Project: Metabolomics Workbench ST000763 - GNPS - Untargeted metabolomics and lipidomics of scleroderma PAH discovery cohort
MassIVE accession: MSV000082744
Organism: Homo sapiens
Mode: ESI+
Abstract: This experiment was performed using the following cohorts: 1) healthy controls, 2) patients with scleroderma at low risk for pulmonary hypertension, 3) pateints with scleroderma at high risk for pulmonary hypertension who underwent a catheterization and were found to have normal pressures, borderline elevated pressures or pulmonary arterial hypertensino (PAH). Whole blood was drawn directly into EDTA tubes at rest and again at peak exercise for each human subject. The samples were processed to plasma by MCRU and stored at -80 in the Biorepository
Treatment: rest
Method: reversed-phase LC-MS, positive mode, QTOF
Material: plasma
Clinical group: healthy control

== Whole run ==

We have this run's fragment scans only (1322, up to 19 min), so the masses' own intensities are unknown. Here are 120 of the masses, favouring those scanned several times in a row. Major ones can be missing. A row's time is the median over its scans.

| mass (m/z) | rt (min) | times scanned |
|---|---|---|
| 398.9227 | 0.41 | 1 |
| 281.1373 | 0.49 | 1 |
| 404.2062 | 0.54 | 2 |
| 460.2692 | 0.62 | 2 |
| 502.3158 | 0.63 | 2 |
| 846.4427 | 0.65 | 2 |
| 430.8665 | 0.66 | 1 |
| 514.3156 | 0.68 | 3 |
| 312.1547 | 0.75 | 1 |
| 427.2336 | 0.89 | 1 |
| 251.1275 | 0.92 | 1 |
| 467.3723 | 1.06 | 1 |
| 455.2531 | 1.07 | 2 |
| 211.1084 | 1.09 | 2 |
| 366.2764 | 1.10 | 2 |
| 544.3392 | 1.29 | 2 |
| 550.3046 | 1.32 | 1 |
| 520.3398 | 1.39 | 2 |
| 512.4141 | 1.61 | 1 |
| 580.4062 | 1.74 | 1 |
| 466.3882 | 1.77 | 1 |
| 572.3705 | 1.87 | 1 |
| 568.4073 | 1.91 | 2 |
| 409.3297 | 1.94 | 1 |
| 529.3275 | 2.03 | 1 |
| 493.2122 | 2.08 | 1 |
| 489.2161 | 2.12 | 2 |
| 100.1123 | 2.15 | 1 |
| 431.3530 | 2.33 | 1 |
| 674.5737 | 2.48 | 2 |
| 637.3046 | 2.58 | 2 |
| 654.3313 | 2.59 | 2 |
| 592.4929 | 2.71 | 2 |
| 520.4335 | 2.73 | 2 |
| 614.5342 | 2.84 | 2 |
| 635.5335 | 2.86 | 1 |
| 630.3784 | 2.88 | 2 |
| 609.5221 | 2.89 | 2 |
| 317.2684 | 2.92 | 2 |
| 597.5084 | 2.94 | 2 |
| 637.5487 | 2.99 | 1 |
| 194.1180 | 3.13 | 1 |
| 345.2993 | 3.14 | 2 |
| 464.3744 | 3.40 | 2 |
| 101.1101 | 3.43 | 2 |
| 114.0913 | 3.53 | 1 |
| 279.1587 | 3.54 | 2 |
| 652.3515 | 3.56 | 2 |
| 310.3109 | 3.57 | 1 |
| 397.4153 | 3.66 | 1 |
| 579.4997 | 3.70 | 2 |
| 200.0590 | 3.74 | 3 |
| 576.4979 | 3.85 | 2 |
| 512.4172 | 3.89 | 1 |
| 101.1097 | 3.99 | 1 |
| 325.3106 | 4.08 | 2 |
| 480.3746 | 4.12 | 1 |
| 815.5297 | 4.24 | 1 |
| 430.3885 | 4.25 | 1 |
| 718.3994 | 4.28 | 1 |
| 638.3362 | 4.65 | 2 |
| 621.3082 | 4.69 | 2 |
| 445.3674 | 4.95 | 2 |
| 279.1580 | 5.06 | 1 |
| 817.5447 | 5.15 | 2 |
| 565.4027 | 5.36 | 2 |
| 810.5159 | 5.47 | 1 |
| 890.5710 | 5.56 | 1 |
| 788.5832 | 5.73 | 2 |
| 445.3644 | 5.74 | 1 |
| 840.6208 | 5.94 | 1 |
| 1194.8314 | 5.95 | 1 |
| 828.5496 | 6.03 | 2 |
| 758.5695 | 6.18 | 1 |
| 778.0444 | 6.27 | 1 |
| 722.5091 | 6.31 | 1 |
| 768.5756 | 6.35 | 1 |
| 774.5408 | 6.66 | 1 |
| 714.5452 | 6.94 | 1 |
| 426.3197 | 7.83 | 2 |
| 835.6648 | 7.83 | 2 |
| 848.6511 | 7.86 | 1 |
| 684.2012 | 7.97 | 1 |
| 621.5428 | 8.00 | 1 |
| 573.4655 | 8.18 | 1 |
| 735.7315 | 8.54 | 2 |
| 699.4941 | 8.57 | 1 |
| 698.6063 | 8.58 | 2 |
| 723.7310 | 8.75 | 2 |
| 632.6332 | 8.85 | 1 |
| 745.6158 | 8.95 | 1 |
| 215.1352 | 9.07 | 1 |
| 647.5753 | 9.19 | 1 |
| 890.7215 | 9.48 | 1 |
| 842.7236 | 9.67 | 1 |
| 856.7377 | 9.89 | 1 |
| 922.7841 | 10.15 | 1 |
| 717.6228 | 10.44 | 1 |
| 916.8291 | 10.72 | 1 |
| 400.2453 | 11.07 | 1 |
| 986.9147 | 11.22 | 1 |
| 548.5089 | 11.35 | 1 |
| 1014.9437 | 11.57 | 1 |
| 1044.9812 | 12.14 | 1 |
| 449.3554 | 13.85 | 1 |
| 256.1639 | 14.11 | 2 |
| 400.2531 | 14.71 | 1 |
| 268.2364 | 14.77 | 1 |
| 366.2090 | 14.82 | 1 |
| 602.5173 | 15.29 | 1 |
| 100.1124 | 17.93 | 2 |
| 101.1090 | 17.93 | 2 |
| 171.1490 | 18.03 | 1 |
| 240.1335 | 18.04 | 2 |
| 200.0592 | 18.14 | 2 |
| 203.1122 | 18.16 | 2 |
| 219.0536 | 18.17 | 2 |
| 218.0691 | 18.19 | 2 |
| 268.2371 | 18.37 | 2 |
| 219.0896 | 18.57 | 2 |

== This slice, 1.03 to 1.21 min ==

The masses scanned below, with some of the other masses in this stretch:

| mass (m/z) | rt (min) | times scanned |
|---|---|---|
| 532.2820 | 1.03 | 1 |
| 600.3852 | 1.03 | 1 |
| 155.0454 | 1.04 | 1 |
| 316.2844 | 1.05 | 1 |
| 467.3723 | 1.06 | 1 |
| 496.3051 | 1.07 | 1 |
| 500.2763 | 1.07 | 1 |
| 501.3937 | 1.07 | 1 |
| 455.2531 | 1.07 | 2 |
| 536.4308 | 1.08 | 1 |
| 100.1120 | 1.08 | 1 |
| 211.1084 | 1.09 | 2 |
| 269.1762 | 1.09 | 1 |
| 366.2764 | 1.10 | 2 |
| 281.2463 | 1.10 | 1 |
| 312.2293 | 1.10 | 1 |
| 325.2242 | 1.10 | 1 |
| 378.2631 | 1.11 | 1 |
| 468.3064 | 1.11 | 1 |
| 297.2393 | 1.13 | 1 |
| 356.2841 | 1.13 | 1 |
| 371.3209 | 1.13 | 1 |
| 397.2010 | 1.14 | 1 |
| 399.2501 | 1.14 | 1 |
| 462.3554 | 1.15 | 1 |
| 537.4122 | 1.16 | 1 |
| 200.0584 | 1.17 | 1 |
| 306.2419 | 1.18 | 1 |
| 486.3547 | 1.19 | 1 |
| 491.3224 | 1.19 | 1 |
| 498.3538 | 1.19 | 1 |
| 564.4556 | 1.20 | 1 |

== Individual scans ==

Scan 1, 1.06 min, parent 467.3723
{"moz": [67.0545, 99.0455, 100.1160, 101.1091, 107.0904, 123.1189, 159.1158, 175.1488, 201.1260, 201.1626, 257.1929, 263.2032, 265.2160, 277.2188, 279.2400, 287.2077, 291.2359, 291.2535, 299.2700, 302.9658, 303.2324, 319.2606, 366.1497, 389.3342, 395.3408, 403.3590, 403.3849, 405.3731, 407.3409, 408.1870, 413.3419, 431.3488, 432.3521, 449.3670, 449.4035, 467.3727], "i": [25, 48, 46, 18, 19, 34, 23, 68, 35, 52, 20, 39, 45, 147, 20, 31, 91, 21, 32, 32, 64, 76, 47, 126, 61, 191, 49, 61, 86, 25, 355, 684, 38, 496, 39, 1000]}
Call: Tentative composition C28H51O5+. This scan alone may not settle the call.
Assigned peaks: 99.0455 C5H7O2+; 175.1488 C13H19+; 201.1260 C14H17O+; 201.1626 C15H21+; 265.2160 C17H29O2+; 277.2188 C18H29O2+; 403.3590 C27H47O2+ (loss of CH2O2 + H2O); 405.3731 C27H49O2+ (loss of CH2O3); 413.3419 C28H45O2+ (loss of 3 H2O); 431.3488 C28H47O3+ (loss of 2 H2O); 467.3727 C28H51O5+ precursor

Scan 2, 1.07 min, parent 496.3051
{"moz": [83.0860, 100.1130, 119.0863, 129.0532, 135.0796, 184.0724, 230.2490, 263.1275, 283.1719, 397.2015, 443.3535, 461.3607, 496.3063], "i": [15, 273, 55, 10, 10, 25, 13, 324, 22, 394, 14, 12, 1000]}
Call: Ranked ion formulas (unconfirmed): C30H42NO5+ 0.53. Under C30H42NO5+: peaks explained: 397.2015 C24H29O5+, 283.1719 C19H23O2+, 263.1275 C15H19O4+, 119.0863 C9H11+, 100.1130 C6H14N+.

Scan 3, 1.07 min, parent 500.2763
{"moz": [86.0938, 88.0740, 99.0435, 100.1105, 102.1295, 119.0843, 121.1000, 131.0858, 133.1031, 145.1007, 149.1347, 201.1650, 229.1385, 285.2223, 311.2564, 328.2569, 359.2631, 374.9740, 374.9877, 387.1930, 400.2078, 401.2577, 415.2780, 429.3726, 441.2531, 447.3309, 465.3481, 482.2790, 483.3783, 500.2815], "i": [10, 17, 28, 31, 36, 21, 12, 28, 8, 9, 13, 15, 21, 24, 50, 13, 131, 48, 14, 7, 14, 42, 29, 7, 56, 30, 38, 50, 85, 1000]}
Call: Composition C25H43NO7P+; not identified further. This scan alone may not settle the call.

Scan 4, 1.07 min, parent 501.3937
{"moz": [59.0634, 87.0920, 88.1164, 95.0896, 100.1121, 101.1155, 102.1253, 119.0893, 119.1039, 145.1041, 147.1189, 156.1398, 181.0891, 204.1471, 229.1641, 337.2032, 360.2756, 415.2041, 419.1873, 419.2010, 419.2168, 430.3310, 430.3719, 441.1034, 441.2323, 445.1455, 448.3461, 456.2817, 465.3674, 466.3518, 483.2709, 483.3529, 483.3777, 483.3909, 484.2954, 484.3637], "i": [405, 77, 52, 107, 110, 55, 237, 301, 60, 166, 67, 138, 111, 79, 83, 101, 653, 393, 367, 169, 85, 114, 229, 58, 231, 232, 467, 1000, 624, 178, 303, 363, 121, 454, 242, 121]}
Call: Small ions: 156.1398 C9H18NO+, 100.1121 C6H14N+, 87.0920 C4H11N2+.

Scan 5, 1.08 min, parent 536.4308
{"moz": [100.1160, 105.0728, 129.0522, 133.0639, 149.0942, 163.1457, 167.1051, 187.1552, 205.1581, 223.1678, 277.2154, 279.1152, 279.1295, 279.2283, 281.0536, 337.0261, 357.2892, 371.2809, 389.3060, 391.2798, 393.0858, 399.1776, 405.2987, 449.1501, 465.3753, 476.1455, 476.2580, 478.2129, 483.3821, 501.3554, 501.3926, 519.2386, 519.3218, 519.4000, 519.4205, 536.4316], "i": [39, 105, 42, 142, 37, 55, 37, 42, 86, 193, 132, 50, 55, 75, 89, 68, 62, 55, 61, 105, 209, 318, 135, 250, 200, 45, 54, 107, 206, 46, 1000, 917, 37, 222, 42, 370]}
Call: Tentative composition C32H58NO5+. This scan alone may not settle the call.

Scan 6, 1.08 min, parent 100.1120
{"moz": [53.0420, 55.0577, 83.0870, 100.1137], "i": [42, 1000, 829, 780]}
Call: Composition C6H14N+; not identified further.

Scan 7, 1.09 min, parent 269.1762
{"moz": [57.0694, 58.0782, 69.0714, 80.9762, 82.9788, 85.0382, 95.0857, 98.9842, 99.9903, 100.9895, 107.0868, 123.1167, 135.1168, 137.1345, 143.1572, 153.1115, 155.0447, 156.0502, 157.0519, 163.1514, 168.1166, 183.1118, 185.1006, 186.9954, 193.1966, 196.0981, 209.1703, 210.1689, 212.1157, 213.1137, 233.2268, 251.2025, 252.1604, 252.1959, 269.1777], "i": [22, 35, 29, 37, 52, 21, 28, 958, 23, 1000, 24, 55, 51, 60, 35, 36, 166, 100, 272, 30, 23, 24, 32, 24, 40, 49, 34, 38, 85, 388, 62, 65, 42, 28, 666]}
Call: Mass differences fit C4H8 to 213.1137. Small ions: 135.1168 C10H15+, 123.1167 C9H15+.

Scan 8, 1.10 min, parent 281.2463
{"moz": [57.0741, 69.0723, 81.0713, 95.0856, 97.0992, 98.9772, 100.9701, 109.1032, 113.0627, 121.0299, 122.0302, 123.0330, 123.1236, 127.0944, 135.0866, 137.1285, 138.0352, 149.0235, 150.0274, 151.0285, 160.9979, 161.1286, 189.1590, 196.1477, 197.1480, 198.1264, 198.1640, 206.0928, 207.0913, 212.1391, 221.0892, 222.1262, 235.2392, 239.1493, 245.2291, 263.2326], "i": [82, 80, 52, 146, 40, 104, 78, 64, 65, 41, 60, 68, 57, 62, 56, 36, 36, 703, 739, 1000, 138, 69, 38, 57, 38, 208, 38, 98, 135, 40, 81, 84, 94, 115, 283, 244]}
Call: Tentative composition C18H33O2+. This scan alone may not settle the call. Some main peaks are unassigned, so the spectrum may be mixed.

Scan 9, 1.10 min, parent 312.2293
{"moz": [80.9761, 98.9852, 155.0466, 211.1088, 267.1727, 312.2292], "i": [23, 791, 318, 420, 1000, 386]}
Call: Likely formula C14H31O4P ([M+NH4]+, ion C14H35NO4P+). Likely class: Organic phosphoric acids and derivatives.
Assigned peaks: 98.9852 H4O4P+; 155.0466 C4H12O4P+; 211.1088 C8H20O4P+; 267.1727 C12H28O4P+ (loss of C2H7N); 312.2292 C14H35NO4P+ precursor
Chance of each structure for C14H31O4P [M+NH4]+: 0.11 dibutyl hexyl phosphate, CCCCCCOP(=O)(OCCCC)OCCCC; 0.04 butyl ethyl octyl phosphate, CCCCCCCCOP(=O)(OCC)OCCCC; 0.85 something else

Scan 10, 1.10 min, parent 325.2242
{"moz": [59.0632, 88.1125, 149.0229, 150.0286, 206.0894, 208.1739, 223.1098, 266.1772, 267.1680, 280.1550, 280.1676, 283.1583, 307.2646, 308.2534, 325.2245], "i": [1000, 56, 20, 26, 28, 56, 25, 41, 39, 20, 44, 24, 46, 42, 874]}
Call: Tentative composition C14H34N2O4P+. This ion alone may not settle the call.

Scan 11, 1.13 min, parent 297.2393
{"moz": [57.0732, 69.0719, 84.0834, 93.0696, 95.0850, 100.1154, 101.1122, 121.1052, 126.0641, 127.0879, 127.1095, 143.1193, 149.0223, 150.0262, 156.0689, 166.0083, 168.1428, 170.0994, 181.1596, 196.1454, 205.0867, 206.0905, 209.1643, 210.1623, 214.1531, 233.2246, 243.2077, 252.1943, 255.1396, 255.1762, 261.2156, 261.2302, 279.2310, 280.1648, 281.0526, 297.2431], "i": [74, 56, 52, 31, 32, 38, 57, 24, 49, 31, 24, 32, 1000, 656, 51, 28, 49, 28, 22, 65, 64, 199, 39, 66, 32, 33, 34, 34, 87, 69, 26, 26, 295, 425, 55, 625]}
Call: Tentative composition C18H33O3+. This spectrum alone may not be enough to confirm it.

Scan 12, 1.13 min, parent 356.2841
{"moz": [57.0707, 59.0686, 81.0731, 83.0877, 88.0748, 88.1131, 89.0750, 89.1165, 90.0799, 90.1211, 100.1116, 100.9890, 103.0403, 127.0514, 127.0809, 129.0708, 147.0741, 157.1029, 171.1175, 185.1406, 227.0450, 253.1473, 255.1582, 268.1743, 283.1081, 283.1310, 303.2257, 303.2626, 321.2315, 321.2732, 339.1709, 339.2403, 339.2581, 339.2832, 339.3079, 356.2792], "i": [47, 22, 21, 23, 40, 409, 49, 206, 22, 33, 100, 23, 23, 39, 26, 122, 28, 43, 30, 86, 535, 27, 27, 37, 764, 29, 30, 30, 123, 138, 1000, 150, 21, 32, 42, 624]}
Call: Small ions: 129.0708 C10H9+, 100.1116 C6H14N+, 88.1131 C5H14N+.

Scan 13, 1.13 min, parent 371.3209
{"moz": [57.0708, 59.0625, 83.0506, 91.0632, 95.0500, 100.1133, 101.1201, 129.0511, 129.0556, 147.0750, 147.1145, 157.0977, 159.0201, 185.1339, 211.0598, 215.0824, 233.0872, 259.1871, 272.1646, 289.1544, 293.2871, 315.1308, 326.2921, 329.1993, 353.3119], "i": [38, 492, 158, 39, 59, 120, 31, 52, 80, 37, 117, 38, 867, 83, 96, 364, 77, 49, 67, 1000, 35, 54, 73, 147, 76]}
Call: Small ions: 100.1133 C6H14N+, 95.0500 C6H7O+, 83.0506 C5H7O+.

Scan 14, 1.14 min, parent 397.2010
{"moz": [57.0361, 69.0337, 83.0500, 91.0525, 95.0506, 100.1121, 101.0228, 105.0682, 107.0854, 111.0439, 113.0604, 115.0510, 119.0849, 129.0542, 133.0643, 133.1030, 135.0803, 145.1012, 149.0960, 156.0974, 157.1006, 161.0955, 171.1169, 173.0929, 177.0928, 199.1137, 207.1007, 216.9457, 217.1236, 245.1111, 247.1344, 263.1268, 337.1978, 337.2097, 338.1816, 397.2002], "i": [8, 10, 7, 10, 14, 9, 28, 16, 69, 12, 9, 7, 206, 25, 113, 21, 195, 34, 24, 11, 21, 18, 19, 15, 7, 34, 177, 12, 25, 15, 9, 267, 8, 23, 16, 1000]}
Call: Tentative composition C24H29O5+.
Assigned peaks: 95.0506 C6H7O+; 101.0228 C4H5O3+; 107.0854 C8H11+; 111.0439 C6H7O2+; 119.0849 C9H11+; 129.0542 C6H9O3+; 133.0643 C9H9O+; 135.0803 C9H11O+; 145.1012 C11H13+; 149.0960 C10H13O+; 157.1006 C12H13+; 161.0955 C11H13O+; 171.1169 C13H15+; 207.1007 C12H15O3+; 217.1236 C14H17O2+; 263.1268 C15H19O4+; 397.2002 C24H29O5+ precursor
Chance of each structure for C24H30O6 [M+H-H2O]+: 0.10 Dimethyldibenzylidene sorbitol, Cc1ccc(C2OC3COC(c4ccc(C)c(C)c4)OC3C(C(O)CO)O2)cc1C; 0.03 Cc1cc(C)cc(C2OC3COC(c4cc(C)cc(C)c4)OC3C(C(O)CO)O2)c1; 0.87 something else

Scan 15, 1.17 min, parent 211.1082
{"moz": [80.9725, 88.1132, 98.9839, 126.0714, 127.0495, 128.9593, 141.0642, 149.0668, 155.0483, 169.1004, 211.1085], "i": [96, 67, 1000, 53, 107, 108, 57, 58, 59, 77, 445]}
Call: Composition C8H20O4P+; not identified further. Likely class: Organic phosphoric acids and derivatives. Possibly formed in the source.
Assigned peaks: 80.9725 H2O3P+; 98.9839 H4O4P+; 155.0483 C4H12O4P+ (loss of C4H8); 169.1004 C6H18O3P+ (loss of C2H2O); 211.1085 C8H20O4P+ precursor

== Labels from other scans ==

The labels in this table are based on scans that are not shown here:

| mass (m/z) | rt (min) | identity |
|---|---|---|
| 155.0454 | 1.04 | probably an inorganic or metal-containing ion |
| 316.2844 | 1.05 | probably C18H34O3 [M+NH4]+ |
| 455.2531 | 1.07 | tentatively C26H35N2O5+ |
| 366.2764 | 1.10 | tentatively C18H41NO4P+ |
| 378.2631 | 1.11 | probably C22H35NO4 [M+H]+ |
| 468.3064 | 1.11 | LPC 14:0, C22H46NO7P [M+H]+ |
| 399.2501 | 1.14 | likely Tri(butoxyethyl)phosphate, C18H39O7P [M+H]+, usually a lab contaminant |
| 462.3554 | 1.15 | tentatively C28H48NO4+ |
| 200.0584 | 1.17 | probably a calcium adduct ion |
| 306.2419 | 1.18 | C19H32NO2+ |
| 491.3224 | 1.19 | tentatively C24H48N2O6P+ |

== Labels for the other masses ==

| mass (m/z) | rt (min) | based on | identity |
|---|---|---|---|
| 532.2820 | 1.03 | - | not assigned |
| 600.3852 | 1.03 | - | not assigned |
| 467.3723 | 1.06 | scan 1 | tentatively C28H51O5+ |
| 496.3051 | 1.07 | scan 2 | not assigned |
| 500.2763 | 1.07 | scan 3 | probably C25H43NO7P+ |
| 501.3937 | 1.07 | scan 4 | not assigned |
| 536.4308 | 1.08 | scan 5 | tentatively C32H58NO5+ |
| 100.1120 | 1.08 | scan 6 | probably C6H14N+ |
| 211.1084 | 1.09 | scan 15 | C8H20O4P+ |
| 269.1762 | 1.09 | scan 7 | not assigned |
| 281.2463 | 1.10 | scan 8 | tentatively C18H33O2+ (the spectrum may be mixed) |
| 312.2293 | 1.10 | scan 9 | probably C14H31O4P [M+NH4]+ |
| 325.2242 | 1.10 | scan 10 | tentatively C14H34N2O4P+ |
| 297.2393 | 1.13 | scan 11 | tentatively C18H33O3+ |
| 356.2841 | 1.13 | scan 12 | not assigned |
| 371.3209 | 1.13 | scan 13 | not assigned |
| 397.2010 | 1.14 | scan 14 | tentatively C24H29O5+ |
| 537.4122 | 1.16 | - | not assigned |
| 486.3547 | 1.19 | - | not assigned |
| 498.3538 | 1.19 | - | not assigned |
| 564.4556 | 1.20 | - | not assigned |